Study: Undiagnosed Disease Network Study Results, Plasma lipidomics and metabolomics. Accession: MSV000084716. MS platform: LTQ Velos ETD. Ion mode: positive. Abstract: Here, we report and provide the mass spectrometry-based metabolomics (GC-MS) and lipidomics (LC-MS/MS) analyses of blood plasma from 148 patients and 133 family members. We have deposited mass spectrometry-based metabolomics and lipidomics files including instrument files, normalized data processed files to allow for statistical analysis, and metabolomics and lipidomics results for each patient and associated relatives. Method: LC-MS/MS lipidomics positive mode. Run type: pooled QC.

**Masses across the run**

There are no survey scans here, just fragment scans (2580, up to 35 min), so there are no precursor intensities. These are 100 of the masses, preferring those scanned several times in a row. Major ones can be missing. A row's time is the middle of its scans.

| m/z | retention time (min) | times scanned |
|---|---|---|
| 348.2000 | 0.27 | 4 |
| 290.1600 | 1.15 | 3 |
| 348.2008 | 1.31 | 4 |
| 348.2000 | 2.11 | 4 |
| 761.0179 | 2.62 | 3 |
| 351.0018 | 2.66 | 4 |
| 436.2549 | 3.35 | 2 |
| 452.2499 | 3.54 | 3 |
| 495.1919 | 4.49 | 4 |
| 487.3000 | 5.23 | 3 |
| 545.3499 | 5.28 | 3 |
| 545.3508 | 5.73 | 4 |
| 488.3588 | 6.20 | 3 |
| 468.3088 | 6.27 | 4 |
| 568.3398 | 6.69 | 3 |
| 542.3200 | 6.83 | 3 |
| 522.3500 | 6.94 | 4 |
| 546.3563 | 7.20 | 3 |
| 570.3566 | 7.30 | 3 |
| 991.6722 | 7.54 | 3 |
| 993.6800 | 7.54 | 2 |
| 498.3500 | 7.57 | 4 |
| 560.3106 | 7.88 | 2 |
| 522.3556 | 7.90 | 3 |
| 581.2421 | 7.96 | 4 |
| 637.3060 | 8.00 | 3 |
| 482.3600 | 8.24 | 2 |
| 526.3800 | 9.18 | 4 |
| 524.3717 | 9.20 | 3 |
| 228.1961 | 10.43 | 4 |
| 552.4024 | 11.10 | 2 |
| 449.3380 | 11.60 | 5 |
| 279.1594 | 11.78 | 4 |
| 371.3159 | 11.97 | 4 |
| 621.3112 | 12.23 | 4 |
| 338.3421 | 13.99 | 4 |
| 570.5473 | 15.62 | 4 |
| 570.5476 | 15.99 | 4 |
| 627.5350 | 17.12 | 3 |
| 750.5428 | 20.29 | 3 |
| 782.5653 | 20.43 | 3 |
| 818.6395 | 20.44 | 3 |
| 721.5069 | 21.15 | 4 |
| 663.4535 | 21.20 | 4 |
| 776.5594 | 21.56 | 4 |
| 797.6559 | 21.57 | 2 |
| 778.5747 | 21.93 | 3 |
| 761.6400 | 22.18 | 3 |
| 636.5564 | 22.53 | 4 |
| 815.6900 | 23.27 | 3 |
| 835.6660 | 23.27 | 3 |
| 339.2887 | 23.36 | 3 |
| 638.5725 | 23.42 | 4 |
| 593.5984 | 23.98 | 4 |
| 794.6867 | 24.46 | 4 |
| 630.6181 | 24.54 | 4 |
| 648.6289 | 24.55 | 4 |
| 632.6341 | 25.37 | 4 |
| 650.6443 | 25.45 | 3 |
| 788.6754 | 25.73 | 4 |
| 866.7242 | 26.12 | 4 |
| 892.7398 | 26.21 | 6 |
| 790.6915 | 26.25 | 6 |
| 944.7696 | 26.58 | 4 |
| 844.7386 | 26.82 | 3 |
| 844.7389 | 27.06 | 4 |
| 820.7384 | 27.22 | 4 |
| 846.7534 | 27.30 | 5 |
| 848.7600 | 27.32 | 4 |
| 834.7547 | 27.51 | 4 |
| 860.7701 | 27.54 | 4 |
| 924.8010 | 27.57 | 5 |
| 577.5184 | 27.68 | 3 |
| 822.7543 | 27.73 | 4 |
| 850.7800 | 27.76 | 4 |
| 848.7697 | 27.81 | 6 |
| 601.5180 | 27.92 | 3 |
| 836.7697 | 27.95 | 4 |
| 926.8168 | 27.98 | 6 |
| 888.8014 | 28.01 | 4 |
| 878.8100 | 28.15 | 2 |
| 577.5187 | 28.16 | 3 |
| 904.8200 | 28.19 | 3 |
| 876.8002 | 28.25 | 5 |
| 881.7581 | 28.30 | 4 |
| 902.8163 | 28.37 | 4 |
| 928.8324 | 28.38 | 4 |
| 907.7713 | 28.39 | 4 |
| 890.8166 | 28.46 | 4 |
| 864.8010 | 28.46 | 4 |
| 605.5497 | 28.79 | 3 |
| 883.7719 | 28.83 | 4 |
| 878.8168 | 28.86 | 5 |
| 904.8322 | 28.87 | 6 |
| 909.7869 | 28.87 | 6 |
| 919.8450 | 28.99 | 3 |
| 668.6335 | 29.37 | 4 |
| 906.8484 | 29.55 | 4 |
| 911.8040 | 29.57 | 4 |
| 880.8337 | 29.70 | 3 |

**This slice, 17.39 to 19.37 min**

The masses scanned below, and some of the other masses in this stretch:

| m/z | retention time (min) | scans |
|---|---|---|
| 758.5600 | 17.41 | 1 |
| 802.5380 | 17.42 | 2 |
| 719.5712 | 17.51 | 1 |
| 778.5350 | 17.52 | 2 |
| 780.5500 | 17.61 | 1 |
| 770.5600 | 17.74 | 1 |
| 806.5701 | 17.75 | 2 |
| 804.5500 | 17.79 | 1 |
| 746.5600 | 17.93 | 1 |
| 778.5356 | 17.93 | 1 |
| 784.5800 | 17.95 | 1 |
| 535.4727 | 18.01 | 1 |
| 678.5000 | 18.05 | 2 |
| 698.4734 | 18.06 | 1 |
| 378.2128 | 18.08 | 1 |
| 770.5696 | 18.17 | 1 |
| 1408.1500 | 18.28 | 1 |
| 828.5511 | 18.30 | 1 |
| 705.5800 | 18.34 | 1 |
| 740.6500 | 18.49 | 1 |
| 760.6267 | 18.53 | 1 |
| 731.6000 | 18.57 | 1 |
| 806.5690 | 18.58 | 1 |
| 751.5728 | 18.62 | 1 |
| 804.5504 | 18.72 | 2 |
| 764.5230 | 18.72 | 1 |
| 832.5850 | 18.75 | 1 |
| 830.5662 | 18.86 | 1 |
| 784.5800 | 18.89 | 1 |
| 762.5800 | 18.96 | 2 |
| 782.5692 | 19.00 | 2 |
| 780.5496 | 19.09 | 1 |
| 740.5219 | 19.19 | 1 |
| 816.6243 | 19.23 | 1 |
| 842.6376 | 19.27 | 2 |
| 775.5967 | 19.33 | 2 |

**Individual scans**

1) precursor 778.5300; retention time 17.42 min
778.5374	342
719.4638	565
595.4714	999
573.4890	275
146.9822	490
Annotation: Ion formula probably C42H78NNaO8P+. Class: Glycerophospholipids.
Peak assignments:
778.5374 precursor
719.4638 C39H69NaO8P+ loss of C3H9N
573.4890 C37H65O4+
146.9822 C2H5NaO4P+

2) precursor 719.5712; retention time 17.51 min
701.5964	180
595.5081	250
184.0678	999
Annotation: Ion formula probably C39H80N2O7P+. This scan alone may not settle the call.

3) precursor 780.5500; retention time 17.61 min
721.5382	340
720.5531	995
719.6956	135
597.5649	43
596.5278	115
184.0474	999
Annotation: Ion formula probably C44H79NO8P+.

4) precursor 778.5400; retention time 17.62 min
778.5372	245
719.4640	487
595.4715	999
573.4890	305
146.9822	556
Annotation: Ion formula probably C42H78NNaO8P+. Class: Glycerophospholipids.
Peak assignments:
778.5372 precursor
719.4640 C39H69NaO8P+ loss of C3H9N
573.4890 C37H65O4+
146.9822 C2H5NaO4P+

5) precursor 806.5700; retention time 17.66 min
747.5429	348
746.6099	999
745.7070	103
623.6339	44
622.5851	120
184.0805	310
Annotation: Ion formula probably C46H81NO8P+. Much of the strong signal is not assigned to this ion.

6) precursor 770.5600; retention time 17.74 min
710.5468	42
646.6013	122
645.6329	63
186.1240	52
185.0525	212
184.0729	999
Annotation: Ion formula probably C43H79NO8P+.

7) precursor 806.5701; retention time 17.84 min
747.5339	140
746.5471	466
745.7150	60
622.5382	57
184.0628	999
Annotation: Ion formula probably C46H81NO8P+. Much of the strong signal is not assigned to this ion.

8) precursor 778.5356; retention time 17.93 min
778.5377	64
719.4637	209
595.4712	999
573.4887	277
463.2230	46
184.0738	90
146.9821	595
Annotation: Ion formula probably C42H78NNaO8P+. Class: Glycerophospholipids.
Peak assignments:
778.5377 precursor
719.4637 C39H69NaO8P+ loss of C3H9N
463.2230 C23H37NaO6P+
146.9821 C2H5NaO4P+

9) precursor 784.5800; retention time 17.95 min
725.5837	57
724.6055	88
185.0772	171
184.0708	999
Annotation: Ion formula probably C42H84NNaO8P+.
Peak assignments:
725.5837 C41H83NaO6P+ loss of CHNO2

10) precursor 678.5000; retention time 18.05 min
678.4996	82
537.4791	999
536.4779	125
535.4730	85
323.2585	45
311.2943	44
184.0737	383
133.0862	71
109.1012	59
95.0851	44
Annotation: Mass differences fit C2H8NO4P to 537.4791. Low-mass fragments fit 133.0862 C6H13O3+, 109.1012 C8H13+.

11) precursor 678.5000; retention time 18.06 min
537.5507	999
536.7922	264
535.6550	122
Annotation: Likely inorganic or metal-containing ion. This scan alone may not settle the call.

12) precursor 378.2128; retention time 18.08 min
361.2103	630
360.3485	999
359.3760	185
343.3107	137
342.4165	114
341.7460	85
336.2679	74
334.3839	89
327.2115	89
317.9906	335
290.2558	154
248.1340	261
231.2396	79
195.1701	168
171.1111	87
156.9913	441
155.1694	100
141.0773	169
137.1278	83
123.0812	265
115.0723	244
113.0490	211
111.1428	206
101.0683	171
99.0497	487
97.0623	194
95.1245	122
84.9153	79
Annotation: Low-mass fragments fit 141.0773 C5H9N4O+, 123.0812 C8H11O+.

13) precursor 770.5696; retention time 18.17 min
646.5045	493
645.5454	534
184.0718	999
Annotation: Ion formula probably C43H81NO8P+.

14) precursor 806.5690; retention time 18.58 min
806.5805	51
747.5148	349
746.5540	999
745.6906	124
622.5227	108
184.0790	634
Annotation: Ion formula probably C46H81NO8P+. This scan alone may not settle the call.

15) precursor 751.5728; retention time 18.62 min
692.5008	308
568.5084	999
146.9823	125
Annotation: C41H81N2NaO6P+; most likely C41H81N2O6P as [M+Na]+. No structure assigned. Class: Sphingolipids.
Peak assignments:
692.5008 C38H72NNaO6P+ loss of C3H9N
146.9823 C2H5NaO4P+

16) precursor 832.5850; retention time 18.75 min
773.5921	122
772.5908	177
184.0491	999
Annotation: Ion formula probably C48H83NO8P+. Class: Glycerophospholipids. This scan alone may not settle the call.

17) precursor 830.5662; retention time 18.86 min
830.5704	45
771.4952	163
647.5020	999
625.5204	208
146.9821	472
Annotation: C46H82NNaO8P+; most likely C46H82NO8P as [M+Na]+. No structure assigned. Class: Glycerophospholipids.
Peak assignments:
830.5704 precursor
771.4952 C43H73NaO8P+ loss of C3H9N
146.9821 C2H5NaO4P+

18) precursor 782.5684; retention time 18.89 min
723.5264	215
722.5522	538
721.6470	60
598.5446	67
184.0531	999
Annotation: Probably PC 36:4, C44H80NO8P, as [M+H]+.
Peak assignments:
722.5522 C42H77NO6P+ loss of C2H4O2

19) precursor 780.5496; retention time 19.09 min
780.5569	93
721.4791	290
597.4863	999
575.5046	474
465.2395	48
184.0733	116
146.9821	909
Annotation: C42H80NNaO8P+; most likely C42H80NO8P as [M+Na]+. No structure assigned. Class: Glycerophospholipids.
Peak assignments:
780.5569 precursor
721.4791 C39H71NaO8P+ loss of C3H9N
575.5046 C37H67O4+
465.2395 C23H39NaO6P+
146.9821 C2H5NaO4P+

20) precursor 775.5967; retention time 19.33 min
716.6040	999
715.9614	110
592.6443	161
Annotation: Ion formula probably C42H84N2O8P+. This scan alone may not settle the call.

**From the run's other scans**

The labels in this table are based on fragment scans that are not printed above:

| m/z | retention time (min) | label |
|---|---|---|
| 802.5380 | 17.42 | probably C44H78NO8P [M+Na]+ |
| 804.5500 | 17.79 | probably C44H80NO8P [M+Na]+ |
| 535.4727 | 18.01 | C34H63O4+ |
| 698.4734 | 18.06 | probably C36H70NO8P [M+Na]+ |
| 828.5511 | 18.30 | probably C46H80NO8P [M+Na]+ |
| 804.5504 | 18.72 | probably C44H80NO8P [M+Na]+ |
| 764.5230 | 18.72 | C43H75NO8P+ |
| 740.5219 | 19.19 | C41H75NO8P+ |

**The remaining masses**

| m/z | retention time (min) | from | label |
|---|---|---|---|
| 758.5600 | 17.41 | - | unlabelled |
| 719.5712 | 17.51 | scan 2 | tentatively C39H80N2O7P+ |
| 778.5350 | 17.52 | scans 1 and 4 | tentatively C42H78NNaO8P+ |
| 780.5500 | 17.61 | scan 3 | tentatively C44H79NO8P+ |
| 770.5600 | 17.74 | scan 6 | perhaps an isotope peak of C43H79NO8P+ |
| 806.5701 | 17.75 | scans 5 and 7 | tentatively C46H81NO8P+ (the spectrum may be mixed) |
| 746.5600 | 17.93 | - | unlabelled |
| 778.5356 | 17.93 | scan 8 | tentatively C42H78NNaO8P+ |
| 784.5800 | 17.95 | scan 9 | tentatively C42H84NNaO8P+ |
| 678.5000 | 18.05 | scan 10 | unlabelled |
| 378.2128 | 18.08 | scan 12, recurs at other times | unlabelled (perhaps background, or a peak's tail) |
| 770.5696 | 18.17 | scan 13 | tentatively C43H81NO8P+ |
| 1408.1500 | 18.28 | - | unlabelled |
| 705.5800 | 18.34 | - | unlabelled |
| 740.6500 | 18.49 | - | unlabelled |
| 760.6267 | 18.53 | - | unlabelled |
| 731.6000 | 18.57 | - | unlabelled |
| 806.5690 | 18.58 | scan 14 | tentatively C46H81NO8P+ |
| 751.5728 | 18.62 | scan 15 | probably C41H81N2O6P [M+Na]+ |
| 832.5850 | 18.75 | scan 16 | tentatively C48H83NO8P+ |
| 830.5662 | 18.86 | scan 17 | probably C46H82NO8P [M+Na]+ |
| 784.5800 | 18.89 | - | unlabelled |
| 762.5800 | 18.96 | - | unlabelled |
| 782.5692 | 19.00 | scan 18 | likely PC 36:4, C44H80NO8P [M+H]+ |
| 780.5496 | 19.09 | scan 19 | probably C42H80NO8P [M+Na]+ |
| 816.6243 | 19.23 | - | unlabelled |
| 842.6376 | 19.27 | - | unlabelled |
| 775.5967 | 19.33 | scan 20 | tentatively C42H84N2O8P+ |